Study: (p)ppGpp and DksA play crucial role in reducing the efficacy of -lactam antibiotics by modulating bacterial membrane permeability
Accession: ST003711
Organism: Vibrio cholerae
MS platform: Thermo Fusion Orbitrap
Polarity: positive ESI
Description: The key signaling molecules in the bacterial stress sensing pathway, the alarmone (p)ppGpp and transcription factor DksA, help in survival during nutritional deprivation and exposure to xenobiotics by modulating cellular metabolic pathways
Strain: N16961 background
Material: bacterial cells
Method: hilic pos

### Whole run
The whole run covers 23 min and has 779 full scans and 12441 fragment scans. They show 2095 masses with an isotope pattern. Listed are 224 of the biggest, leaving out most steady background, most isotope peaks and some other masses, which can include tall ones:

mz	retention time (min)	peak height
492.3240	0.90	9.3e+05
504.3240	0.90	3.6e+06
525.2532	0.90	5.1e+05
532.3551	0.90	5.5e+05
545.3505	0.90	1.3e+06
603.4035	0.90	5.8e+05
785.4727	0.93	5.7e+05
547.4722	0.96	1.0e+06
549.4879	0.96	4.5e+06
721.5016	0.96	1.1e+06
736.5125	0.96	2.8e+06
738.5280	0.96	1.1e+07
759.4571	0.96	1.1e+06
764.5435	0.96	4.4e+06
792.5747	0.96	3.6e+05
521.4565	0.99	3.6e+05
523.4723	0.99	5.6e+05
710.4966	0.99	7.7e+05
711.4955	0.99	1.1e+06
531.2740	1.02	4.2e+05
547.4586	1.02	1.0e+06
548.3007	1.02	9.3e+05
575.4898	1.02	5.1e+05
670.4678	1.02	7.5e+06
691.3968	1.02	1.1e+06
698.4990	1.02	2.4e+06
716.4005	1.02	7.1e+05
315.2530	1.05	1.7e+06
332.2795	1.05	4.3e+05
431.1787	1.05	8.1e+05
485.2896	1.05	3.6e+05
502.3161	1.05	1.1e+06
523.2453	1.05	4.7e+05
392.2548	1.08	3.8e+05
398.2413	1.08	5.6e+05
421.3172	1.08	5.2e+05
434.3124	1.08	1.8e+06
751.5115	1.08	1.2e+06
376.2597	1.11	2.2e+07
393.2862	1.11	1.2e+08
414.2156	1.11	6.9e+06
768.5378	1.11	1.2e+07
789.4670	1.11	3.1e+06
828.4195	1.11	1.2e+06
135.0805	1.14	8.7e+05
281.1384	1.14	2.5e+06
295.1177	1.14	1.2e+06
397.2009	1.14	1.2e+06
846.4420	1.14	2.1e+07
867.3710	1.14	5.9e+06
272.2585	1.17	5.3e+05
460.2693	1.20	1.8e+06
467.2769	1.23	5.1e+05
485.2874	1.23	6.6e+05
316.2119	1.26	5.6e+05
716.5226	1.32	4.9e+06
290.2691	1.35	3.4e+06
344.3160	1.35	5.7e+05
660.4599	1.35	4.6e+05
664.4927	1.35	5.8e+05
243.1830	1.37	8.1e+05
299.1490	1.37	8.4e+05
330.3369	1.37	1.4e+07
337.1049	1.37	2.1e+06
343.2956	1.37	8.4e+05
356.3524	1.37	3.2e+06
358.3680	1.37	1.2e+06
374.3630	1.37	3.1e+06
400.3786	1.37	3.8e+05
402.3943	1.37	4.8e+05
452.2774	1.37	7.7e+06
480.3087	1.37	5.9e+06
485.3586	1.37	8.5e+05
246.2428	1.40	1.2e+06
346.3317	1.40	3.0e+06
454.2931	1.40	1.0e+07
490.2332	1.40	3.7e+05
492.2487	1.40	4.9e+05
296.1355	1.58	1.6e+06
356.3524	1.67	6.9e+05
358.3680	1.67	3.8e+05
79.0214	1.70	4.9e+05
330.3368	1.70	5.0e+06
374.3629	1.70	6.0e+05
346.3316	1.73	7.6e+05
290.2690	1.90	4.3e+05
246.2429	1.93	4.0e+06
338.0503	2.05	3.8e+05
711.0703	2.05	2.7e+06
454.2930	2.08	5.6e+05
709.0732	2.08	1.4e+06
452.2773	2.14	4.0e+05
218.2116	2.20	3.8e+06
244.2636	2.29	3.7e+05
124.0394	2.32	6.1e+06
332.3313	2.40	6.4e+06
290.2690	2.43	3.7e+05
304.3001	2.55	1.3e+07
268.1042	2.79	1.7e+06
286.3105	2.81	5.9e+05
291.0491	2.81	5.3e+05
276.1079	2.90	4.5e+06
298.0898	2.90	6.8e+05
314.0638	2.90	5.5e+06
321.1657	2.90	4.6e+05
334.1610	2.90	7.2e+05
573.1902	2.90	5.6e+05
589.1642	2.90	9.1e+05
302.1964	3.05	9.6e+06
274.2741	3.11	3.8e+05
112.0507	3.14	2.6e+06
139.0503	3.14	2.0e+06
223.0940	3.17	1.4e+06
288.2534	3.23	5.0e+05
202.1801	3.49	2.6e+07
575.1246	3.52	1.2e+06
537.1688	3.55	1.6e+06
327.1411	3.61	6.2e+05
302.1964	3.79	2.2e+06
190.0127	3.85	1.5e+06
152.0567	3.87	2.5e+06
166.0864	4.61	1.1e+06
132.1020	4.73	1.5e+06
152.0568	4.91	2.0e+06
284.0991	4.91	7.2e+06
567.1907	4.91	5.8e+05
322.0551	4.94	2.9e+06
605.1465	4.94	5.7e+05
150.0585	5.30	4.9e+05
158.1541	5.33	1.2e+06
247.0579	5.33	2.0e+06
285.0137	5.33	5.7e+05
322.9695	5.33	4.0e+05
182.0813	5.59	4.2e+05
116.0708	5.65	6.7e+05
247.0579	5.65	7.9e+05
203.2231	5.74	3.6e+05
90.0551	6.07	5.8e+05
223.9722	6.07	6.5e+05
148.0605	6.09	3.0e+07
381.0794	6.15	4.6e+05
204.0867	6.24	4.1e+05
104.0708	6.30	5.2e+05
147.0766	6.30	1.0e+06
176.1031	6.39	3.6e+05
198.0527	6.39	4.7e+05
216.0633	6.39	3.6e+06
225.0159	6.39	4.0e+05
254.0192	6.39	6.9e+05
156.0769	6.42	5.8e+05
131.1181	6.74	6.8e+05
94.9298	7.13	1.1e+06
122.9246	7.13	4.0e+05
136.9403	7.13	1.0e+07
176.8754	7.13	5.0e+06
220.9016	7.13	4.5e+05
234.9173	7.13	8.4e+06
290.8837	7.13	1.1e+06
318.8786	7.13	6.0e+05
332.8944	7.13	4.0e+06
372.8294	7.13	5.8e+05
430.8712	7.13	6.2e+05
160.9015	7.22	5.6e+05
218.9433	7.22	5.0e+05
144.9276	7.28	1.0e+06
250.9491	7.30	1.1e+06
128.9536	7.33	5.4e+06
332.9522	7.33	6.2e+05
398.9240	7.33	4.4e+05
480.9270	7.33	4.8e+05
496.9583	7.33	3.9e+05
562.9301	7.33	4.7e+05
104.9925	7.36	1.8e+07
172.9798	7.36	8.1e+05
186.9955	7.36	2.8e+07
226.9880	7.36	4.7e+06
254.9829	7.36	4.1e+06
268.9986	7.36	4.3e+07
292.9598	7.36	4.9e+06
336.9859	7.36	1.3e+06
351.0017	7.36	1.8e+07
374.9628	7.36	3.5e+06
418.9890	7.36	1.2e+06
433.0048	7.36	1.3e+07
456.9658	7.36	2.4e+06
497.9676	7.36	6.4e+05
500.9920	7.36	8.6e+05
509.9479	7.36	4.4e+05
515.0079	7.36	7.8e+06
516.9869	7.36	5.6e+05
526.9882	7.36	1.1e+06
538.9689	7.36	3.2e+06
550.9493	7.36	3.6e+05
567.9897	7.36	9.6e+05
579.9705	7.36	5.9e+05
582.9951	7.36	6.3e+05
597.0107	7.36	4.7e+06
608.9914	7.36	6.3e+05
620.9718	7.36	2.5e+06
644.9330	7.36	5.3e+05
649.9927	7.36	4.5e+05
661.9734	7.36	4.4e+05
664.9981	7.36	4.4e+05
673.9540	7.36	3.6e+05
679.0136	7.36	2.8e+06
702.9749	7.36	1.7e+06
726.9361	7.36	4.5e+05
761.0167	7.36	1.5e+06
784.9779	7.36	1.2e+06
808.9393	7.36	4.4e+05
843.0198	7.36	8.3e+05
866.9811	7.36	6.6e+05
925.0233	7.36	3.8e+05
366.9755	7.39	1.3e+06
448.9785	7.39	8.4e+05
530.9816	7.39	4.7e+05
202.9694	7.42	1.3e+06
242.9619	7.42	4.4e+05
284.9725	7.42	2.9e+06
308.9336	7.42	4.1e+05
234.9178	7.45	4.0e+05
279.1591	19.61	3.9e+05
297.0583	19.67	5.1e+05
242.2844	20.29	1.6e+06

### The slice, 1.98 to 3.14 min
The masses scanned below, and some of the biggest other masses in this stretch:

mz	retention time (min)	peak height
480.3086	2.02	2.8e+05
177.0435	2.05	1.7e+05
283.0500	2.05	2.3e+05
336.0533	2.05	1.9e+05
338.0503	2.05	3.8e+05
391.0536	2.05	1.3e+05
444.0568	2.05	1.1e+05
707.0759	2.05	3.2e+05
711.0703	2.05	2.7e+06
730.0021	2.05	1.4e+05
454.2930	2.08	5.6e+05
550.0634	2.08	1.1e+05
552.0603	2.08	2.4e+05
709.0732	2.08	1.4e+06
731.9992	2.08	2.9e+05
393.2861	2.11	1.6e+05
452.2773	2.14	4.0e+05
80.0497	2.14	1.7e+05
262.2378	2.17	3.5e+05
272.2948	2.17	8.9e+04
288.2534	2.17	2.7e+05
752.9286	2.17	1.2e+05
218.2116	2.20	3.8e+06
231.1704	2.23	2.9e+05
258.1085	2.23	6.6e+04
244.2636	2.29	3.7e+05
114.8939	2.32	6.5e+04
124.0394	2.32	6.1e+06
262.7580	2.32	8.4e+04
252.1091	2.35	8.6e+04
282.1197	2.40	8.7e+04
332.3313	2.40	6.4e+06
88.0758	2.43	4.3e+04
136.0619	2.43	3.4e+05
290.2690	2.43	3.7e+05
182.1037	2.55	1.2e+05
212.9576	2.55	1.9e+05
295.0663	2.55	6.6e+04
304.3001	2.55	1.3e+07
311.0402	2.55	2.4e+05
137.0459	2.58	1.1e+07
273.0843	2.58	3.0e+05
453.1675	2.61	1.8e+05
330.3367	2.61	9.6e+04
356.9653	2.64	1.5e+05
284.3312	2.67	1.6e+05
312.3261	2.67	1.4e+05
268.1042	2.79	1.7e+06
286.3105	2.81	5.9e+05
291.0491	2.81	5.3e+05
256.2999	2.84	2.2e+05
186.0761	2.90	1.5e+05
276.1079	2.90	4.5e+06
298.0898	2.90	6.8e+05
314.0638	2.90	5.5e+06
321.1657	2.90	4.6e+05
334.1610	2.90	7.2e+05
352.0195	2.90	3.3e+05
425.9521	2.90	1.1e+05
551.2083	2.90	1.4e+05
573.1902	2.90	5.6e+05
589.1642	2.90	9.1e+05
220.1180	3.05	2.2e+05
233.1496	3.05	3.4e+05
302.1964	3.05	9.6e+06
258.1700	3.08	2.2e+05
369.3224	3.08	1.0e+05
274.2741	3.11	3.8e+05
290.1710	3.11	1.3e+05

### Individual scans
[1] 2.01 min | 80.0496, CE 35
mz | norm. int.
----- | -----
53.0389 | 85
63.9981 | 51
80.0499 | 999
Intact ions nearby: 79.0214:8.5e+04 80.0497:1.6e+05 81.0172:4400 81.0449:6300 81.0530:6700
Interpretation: Best ion formula, uncertain: C5H6N+. (p = 0.87).
Peak formulas, by exact mass:
80.0499 C5H6N+ precursor
53.0389 C4H5+ (HCN lost)

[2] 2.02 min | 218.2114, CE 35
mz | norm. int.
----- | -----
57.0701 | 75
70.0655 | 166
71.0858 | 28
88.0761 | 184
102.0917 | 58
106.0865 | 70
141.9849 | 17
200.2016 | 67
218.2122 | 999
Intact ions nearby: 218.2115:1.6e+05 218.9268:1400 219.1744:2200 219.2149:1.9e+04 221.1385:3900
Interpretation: [M+H]+ of C12H27NO2; best candidate, uncertain: 2-[2-hydroxyethyl(octyl)amino]ethanol, CCCCCCCCN(CCO)CCO. (p = 0.60). Class: Organonitrogen compounds.
Structure candidates, most likely first:
2-[2-hydroxyethyl(octyl)amino]ethanol, CCCCCCCCN(CCO)CCO as [M+H]+, p=0.60
Dodecanoic acid, CCCCCCCCCCCC(=O)O as [M+NH4]+, p=0.07
something else, p=0.33
Peak formulas, by exact mass:
218.2122 C12H28NO2+ precursor
200.2016 C12H26NO+ (H2O lost)
106.0865 C4H12NO2+ (C8H16 lost)
102.0917 C5H12NO+ (C7H16O lost)
88.0761 C4H10NO+ (C8H18O lost)
71.0858 C5H11+ (C7H17NO2 lost)
70.0655 C4H8N+
57.0701 C4H9+ (C8H19NO2 lost)

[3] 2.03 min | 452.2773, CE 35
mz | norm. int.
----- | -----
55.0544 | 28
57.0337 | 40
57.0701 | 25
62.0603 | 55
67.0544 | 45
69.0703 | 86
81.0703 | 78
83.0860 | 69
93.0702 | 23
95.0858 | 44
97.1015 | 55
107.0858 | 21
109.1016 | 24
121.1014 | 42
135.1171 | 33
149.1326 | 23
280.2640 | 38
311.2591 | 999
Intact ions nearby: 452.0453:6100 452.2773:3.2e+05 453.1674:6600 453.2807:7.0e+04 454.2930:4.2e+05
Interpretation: lysophosphatidylethanolamine; LPE 16:1; C21H42NO7P; [M+H]+.
Peak formulas, by exact mass:
311.2591 C19H35O3+ (C2H8NO4P lost)
121.1014 C9H13+
97.1015 C7H13+
95.0858 C7H11+
83.0860 C6H11+
81.0703 C6H9+
69.0703 C5H9+
67.0544 C5H7+
62.0603 C2H8NO+

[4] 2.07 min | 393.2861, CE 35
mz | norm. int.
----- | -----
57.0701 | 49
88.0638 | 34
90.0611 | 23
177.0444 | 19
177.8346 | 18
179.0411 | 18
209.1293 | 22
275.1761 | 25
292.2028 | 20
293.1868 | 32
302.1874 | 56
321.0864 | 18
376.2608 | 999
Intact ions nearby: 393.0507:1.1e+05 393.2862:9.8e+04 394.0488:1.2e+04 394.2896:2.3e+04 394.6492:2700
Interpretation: Tentatively CC(C)(C)C(=O)Nc1cc(NC(=O)C(C)(C)C)cc(NC(=O)C(C)(C)C)c1 or a related isomer (C21H33N3O3, [M+NH4]+). (p = 0.51) Class: Benzene and substituted derivatives. The spectrum may be mixed.
Structure candidates for C21H33N3O3 [M+NH4]+, most likely first:
CC(C)(C)C(=O)Nc1cc(NC(=O)C(C)(C)C)cc(NC(=O)C(C)(C)C)c1, p=0.36
something else, p=0.64
Peak formulas, by exact mass:
376.2608 C21H34N3O3+ (NH3 lost)
57.0701 C4H9+

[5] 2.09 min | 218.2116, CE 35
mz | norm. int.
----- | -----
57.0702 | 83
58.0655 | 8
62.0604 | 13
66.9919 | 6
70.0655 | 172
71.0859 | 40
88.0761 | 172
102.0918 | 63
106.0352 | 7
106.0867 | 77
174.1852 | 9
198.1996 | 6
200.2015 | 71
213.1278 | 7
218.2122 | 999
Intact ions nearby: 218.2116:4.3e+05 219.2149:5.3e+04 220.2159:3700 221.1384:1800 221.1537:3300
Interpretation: [M+H]+ of C12H27NO2; best candidate, uncertain: 2-[2-hydroxyethyl(octyl)amino]ethanol, CCCCCCCCN(CCO)CCO. (p = 0.60). Class: Organonitrogen compounds.
Structure candidates, most likely first:
2-[2-hydroxyethyl(octyl)amino]ethanol, CCCCCCCCN(CCO)CCO as [M+H]+, p=0.60
Dodecanoic acid, CCCCCCCCCCCC(=O)O as [M+NH4]+, p=0.07
something else, p=0.33
Peak formulas, by exact mass:
218.2122 C12H28NO2+ precursor
200.2015 C12H26NO+ (H2O lost)
174.1852 C10H24NO+ (C2H4O lost)
106.0867 C4H12NO2+ (C8H16 lost)
102.0918 C5H12NO+ (C7H16O lost)
88.0761 C4H10NO+ (C8H18O lost)
71.0859 C5H11+ (C7H17NO2 lost)
70.0655 C4H8N+
62.0604 C2H8NO+ (C10H20O lost)
58.0655 C3H8N+ (C9H20O2 lost)
57.0702 C4H9+ (C8H19NO2 lost)

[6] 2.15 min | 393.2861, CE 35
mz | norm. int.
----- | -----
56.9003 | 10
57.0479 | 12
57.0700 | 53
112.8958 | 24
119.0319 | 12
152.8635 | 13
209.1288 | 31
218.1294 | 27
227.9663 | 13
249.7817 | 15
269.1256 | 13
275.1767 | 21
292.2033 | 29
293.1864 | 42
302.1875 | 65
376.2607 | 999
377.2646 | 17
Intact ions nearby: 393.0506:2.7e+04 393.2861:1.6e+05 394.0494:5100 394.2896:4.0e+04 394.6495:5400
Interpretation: [M+NH4]+ of C21H33N3O3; best candidate, uncertain: CC(C)(C)C(=O)Nc1cc(NC(=O)C(C)(C)C)cc(NC(=O)C(C)(C)C)c1. (p = 0.65). Class: Benzene and substituted derivatives.
Structure candidates for C21H33N3O3 [M+NH4]+, most likely first:
CC(C)(C)C(=O)Nc1cc(NC(=O)C(C)(C)C)cc(NC(=O)C(C)(C)C)c1, p=0.65
N-[3,5-bis(2-methylbutanoylamino)phenyl]-2-methylbutanamide, CCC(C)C(=O)Nc1cc(NC(=O)C(C)CC)cc(NC(=O)C(C)CC)c1, p=0.05
something else, p=0.30
Peak formulas, by exact mass:
376.2607 C21H34N3O3+ (NH3 lost)
293.1864 C16H25N2O3+ (C5H12N2 lost)
57.0700 C4H9+

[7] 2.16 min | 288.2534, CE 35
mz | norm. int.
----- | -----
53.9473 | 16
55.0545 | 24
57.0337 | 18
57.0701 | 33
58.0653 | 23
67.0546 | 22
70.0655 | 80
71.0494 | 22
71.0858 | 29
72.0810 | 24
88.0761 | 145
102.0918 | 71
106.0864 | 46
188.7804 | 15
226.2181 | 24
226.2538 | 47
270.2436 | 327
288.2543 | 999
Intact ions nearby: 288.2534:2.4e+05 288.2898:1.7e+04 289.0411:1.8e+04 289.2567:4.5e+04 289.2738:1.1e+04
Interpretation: Composition C16H34NO3+; not identified further. (p = 1.00).
Peak formulas, by exact mass:
288.2543 C16H34NO3+ precursor
270.2436 C16H32NO2+ (H2O lost)
226.2538 C15H32N+ (CH2O3 lost)
226.2181 C14H28NO+ (C2H6O2 lost)
106.0864 C4H12NO2+ (C12H22O lost)
102.0918 C5H12NO+ (C11H22O2 lost)
88.0761 C4H10NO+
72.0810 C4H10N+
71.0858 C5H11+
71.0494 C4H7O+
70.0655 C4H8N+
67.0546 C5H7+
58.0653 C3H8N+
57.0701 C4H9+
57.0337 C3H5O+
55.0545 C4H7+

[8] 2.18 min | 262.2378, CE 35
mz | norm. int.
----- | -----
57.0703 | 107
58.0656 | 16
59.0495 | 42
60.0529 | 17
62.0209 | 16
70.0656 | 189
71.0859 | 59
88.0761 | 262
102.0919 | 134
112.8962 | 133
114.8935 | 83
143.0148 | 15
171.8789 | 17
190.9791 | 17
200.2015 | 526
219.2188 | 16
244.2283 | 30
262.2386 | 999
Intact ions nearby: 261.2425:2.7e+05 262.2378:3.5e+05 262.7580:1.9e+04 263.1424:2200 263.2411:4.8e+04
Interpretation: Composition C14H32NO3+; not identified further. (p = 1.00). Class: Organonitrogen compounds.
Peak formulas, by exact mass:
262.2386 C14H32NO3+ precursor
244.2283 C14H30NO2+ (H2O lost)
200.2015 C12H26NO+ (C2H6O2 lost)
102.0919 C5H12NO+ (C9H20O2 lost)
88.0761 C4H10NO+ (C10H22O2 lost)
71.0859 C5H11+ (C9H21NO3 lost)
70.0656 C4H8N+
59.0495 C3H7O+
57.0703 C4H9+

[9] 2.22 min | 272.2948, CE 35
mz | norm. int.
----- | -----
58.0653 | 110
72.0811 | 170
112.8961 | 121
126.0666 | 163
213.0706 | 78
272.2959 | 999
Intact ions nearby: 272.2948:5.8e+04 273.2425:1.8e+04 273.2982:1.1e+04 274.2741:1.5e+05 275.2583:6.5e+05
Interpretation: Best ion formula, uncertain: C17H38NO+.

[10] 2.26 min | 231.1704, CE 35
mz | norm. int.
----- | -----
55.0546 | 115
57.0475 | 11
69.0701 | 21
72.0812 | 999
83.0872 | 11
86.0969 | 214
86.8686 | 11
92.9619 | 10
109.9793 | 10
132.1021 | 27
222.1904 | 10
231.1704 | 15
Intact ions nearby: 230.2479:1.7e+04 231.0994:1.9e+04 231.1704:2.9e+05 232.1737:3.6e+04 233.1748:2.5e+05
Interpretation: Likely formula C11H22N2O3 ([M+H]+, ion C11H23N2O3+). (p = 1.00). Class: Carboxylic acids and derivatives.
Structure candidates for C11H22N2O3 [M+H]+, most likely first:
Valylleucine, CC(C)CC(NC(=O)C(N)C(C)C)C(=O)O, p=0.08
ValylIsoleucine, CCC(C)C(NC(=O)C(N)C(C)C)C(=O)O, p=0.05
something else, p=0.87
Peak formulas, by exact mass:
231.1704 C11H23N2O3+ precursor
86.0969 C5H12N+ (C6H11NO3 lost)
72.0812 C4H10N+ (C7H13NO3 lost)
55.0546 C4H7+ (C7H16N2O3 lost)

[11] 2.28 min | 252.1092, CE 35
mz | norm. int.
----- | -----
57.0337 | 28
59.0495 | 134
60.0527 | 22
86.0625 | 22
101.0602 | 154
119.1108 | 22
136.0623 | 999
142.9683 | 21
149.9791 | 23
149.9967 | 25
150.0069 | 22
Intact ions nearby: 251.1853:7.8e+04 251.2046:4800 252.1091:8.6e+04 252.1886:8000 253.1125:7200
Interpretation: Likely formula C10H13N5O3 ([M+H]+, ion C10H14N5O3+). (p = 0.98).
Structure candidates for C10H13N5O3 [M+H]+, most likely first:
Deoxyadenosine, Nc1ncnc2c1ncn2C1CC(O)C(CO)O1, p=0.24
cordycepin, Nc1ncnc2c1ncn2C1OC(CO)CC1O, p=0.08
5'-deoxyadenosine, CC1OC(n2cnc3c(N)ncnc32)C(O)C1O, p=0.04
something else, p=0.64
Peak formulas, by exact mass:
136.0623 C5H6N5+ (C5H8O3 lost)
101.0602 C5H9O2+ (C5H5N5O lost)
59.0495 C3H7O+ (C7H7N5O2 lost)

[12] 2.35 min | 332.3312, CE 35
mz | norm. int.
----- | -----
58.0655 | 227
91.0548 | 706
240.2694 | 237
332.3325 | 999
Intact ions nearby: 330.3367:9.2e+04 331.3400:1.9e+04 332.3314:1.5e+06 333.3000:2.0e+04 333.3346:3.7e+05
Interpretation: Benzyl-dimethyl-tetradecylammonium, CCCCCCCCCCCCCC[N+](C)(C)Cc1ccccc1 or a close isomer (C23H42N, [M]+). (p = 0.97). Class: Benzene and substituted derivatives.
Peak formulas, by exact mass:
332.3325 C23H42N+ precursor
240.2694 C16H34N+ (C7H8 lost)
91.0548 C7H7+
58.0655 C3H8N+

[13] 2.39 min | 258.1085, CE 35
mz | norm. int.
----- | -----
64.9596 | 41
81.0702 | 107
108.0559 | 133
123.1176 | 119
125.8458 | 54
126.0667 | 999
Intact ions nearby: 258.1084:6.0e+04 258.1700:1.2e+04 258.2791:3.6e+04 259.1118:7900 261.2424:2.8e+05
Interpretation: Likely formula C10H15N3O5 ([M+H]+, ion C10H16N3O5+). (p = 0.99).
Structure candidates for C10H15N3O5 [M+H]+, most likely first:
CC(=O)c1ncn(C2OC(CO)C(O)C2O)c1N (in silico), p=0.15
something else, p=0.85
Peak formulas, by exact mass:
126.0667 C5H8N3O+ (C5H8O4 lost)
123.1176 C9H15+ (CHN3O5 lost)
108.0559 C5H6N3+ (C5H10O5 lost)
81.0702 C6H9+ (C4H7N3O5 lost)

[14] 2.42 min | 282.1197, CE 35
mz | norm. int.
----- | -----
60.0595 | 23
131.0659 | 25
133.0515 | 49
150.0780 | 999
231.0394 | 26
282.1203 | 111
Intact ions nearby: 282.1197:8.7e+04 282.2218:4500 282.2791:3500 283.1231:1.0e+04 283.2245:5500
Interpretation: Composition C11H16N5O4+; not identified further. (p = 0.98). Class: Purine nucleosides.
Peak formulas, by exact mass:
282.1203 C11H16N5O4+ precursor
150.0780 C6H8N5+ (C5H8O4 lost)
133.0515 C6H5N4+ (C5H11NO4 lost)

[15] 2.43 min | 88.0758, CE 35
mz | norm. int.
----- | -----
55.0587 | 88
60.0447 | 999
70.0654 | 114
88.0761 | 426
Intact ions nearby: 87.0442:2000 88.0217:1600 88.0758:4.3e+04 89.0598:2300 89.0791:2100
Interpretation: Composition C4H10NO+; not identified further. Possibly formed in the source. (p = 1.00).
Peak formulas, by exact mass:
88.0761 C4H10NO+ precursor
70.0654 C4H8N+ (H2O lost)
60.0447 C2H6NO+ (C2H4 lost)

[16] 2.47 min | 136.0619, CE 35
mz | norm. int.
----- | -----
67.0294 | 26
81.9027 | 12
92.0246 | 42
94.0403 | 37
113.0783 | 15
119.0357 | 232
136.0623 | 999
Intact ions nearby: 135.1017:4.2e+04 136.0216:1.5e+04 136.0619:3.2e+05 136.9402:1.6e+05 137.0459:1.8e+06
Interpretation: Composition C5H6N5+; not identified further. (p = 1.00). Class: Imidazopyrimidines.
Peak formulas, by exact mass:
136.0623 C5H6N5+ precursor
119.0357 C5H3N4+ (NH3 lost)
94.0403 C4H4N3+ (CH2N2 lost)
92.0246 C4H2N3+ (CH4N2 lost)
67.0294 C3H3N2+ (C2H3N3 lost)

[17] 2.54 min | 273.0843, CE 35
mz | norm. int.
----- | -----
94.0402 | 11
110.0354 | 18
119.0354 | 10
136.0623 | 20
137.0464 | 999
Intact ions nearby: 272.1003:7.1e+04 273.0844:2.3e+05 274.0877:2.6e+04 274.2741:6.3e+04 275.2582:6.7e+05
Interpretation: Composition C10H9N8O2+; not identified further. (p = 0.98). Class: Imidazopyrimidines.
Peak formulas, by exact mass:
137.0464 C5H5N4O+ (C5H4N4O lost)

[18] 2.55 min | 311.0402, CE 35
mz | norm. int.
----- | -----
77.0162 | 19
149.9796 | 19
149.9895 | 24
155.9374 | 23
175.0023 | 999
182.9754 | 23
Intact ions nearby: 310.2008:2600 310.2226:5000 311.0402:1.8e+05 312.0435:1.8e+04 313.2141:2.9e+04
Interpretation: Elutes with scan 17, and the two masses fit one molecule, C10H8N8O2, as [M+H]+ there and [M+K]+ here. That would make the ion C10H8KN8O2+.
Peak formulas, by exact mass:
175.0023 C5H4KN4O+ (C5H4N4O lost)

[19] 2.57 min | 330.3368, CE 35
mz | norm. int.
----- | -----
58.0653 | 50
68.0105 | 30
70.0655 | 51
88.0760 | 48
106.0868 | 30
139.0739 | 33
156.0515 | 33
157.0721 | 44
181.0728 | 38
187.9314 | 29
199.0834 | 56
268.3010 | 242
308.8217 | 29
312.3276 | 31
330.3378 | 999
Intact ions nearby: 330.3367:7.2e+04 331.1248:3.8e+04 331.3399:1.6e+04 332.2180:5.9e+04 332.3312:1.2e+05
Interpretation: Composition C20H44NO2+; not identified further. (p = 0.98).
Peak formulas, by exact mass:
330.3378 C20H44NO2+ precursor
312.3276 C20H42NO+ (H2O lost)
268.3010 C18H38N+ (C2H6O2 lost)
106.0868 C4H12NO2+
88.0760 C4H10NO+
70.0655 C4H8N+
58.0653 C3H8N+

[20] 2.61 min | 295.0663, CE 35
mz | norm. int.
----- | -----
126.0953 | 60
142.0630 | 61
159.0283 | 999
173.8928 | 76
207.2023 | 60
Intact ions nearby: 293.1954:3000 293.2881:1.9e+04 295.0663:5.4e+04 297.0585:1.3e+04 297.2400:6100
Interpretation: Appears at about the same time as scan 17, and the two masses fit one molecule, C10H8N8O2, as [M+H]+ there and [M+Na]+ here. The ion is then C10H8N8NaO2+.
Peak formulas, by exact mass:
159.0283 C5H4N4NaO+ (C5H4N4O lost)

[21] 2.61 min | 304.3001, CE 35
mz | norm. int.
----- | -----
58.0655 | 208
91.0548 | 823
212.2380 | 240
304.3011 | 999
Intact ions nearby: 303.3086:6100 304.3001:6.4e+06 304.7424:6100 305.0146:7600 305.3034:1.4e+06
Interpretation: Benzododecinium, CCCCCCCCCCCC[N+](C)(C)Cc1ccccc1 or a close isomer (C21H38N, [M]+). (p = 0.97). Class: Benzene and substituted derivatives.
Peak formulas, by exact mass:
304.3011 C21H38N+ precursor
212.2380 C14H30N+ (C7H8 lost)
91.0548 C7H7+
58.0655 C3H8N+

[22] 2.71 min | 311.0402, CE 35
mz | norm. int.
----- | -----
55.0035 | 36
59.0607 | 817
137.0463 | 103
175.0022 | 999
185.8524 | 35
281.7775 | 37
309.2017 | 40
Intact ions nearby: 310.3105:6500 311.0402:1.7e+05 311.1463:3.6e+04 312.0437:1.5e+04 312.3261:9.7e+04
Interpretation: Appears at about the same time as scan 17, and the two masses fit one molecule, C10H8N8O2, as [M+H]+ there and [M+K]+ here. So this ion is probably C10H8KN8O2+.
Peak formulas, by exact mass:
175.0022 C5H4KN4O+ (C5H4N4O lost)
137.0463 C5H5N4O+ (C5H3KN4O lost)

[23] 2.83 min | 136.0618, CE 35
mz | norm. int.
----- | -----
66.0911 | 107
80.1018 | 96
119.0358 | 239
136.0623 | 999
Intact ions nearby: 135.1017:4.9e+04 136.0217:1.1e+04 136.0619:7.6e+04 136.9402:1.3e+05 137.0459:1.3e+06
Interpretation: Composition C5H6N5+; not identified further. (p = 1.00).
Peak formulas, by exact mass:
136.0623 C5H6N5+ precursor
119.0358 C5H3N4+ (NH3 lost)

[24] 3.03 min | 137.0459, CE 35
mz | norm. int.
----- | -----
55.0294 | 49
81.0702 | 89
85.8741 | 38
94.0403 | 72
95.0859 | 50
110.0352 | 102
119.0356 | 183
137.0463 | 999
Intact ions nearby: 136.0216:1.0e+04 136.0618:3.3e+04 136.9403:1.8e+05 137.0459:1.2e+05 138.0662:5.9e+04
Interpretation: [M+H]+ of C5H4N4O; best candidate, uncertain: Hypoxanthine, Oc1ncnc2nc[nH]c12. (p = 0.67) Class: Imidazopyrimidines. The spectrum may be mixed.
Structure candidates for C5H4N4O [M+H]+, most likely first:
Hypoxanthine, Oc1ncnc2nc[nH]c12, p=0.67
Allopurinol, Oc1ncnc2n[nH]cc12, p=0.07
something else, p=0.26
Peak formulas, by exact mass:
137.0463 C5H5N4O+ precursor
119.0356 C5H3N4+ (H2O lost)
110.0352 C4H4N3O+ (HCN lost)
94.0403 C4H4N3+ (HNCO lost)
55.0294 C2H3N2+ (C3H2N2O lost)

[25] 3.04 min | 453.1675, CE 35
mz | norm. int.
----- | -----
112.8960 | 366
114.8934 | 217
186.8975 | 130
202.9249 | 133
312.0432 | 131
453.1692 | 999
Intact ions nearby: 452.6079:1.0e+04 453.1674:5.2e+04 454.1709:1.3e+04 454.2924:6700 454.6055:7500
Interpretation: Best ion formula, uncertain: C24H30KO6+. This ion alone may not settle the call.

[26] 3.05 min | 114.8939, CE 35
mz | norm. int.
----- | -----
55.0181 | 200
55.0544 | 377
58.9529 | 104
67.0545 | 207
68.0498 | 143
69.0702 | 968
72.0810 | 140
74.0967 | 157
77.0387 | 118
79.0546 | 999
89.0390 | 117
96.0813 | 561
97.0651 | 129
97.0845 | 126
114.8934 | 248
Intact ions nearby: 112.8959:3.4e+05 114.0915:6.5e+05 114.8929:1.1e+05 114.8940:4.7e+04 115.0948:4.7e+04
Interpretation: No confident match or formula.

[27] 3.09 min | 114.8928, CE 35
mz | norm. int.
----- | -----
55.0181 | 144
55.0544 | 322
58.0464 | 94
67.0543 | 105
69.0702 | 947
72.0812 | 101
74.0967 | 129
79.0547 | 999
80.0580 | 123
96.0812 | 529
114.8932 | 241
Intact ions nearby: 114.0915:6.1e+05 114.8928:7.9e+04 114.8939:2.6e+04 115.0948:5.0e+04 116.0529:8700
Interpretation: Unknown. The spectrum may be mixed.

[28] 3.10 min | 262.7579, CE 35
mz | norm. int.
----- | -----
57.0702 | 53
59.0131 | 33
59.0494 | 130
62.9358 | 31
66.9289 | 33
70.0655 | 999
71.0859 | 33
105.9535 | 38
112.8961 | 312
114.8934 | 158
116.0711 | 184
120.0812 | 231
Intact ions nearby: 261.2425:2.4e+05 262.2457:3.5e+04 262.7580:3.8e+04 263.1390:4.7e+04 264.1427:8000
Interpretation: Reads as inorganic or metal-containing ion. A better scan would help confirm this. (p = 0.78) The spectrum may be mixed.

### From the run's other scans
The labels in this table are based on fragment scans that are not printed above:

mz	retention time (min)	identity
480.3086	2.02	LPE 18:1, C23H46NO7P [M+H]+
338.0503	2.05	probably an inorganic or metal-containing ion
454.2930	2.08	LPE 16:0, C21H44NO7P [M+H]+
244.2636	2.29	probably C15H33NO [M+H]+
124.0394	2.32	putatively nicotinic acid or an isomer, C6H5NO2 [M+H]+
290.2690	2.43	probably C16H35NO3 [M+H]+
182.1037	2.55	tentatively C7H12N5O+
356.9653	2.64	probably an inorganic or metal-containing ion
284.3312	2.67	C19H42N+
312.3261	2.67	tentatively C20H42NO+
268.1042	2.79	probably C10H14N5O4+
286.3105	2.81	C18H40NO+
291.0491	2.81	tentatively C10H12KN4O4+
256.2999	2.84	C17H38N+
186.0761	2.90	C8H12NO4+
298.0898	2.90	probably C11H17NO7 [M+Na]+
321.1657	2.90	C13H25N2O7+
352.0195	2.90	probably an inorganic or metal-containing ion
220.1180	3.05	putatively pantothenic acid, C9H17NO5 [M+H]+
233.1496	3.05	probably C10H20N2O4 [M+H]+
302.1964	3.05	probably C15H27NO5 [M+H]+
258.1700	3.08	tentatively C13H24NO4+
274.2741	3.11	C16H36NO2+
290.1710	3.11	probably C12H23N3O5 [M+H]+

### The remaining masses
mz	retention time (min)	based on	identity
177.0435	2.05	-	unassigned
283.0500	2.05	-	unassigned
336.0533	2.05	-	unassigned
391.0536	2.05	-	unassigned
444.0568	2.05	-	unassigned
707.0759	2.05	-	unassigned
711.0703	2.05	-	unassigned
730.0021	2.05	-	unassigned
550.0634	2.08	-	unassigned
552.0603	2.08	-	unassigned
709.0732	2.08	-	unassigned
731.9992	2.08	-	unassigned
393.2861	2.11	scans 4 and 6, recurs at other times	tentatively CC(C)(C)C(=O)Nc1cc(NC(=O)C(C)(C)C)cc(NC(=O)C(C)(C)C)c1 or an isomer, C21H33N3O3 [M+NH4]+ (the spectrum may be mixed), usually a lab contaminant (perhaps background, or a peak's tail)
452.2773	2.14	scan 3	LPE 16:1, C21H42NO7P [M+H]+
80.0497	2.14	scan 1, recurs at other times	tentatively C5H6N+ (perhaps background, or a peak's tail)
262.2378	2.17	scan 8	C14H32NO3+
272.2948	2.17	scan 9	tentatively C17H38NO+
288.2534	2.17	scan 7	C16H34NO3+
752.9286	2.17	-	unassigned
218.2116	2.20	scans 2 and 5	tentatively 2-[2-hydroxyethyl(octyl)amino]ethanol, C12H27NO2 [M+H]+, usually a lab contaminant
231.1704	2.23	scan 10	probably C11H22N2O3 [M+H]+
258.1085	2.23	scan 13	probably C10H15N3O5 [M+H]+
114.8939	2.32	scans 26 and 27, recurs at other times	unassigned (perhaps background, or a peak's tail)
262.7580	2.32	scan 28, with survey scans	probably an isotope peak of 260.7609
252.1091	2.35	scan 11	probably C10H13N5O3 [M+H]+
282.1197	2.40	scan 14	C11H16N5O4+
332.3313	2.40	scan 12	Benzyl-dimethyl-tetradecylammonium or an isomer, C23H42N [M]+, usually a lab contaminant
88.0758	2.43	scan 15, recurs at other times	C4H10NO+ (perhaps background, or a peak's tail)
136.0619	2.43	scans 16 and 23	C5H6N5+
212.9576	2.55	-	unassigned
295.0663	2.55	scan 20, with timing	probably [2M+Na]+ of the molecule that gives 137.0459 (tentatively Hypoxanthine)
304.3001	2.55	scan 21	Benzododecinium or an isomer, C21H38N [M]+, usually a lab contaminant
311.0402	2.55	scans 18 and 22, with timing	probably [2M+K]+ of the molecule that gives 137.0459 (tentatively Hypoxanthine)
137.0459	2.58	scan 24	tentatively Hypoxanthine, C5H4N4O [M+H]+ (the spectrum may be mixed)
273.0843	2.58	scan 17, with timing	probably [2M+H]+ of the molecule that gives 137.0459 (tentatively Hypoxanthine)
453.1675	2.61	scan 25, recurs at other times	tentatively C24H30KO6+ (perhaps background, or a peak's tail)
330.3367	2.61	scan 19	C20H44NO2+
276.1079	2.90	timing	probably [M+H]+ of the molecule that gives 298.0898 (C11H17NO7)
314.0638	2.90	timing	probably [M+K]+ of the molecule that gives 298.0898 (C11H17NO7)
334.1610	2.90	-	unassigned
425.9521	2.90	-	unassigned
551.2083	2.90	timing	probably [2M+H]+ of the molecule that gives 298.0898 (C11H17NO7)
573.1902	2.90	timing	probably [2M+Na]+ of the molecule that gives 298.0898 (C11H17NO7)
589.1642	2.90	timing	probably [2M+K]+ of the molecule that gives 298.0898 (C11H17NO7)
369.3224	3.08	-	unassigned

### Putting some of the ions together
- At 2.58 min, 4 masses probably come from one molecule, tentatively Hypoxanthine (C5H4N4O): 137.0459 [M+H]+, 273.0843 [2M+H]+, 295.0663 [2M+Na]+ and 311.0402 [2M+K]+.
- At 2.90 min, 6 masses probably come from one molecule, C11H17NO7: 298.0898 [M+Na]+, 276.1079 [M+H]+, 314.0638 [M+K]+, 551.2083 [2M+H]+, 573.1902 [2M+Na]+ and 589.1642 [2M+K]+.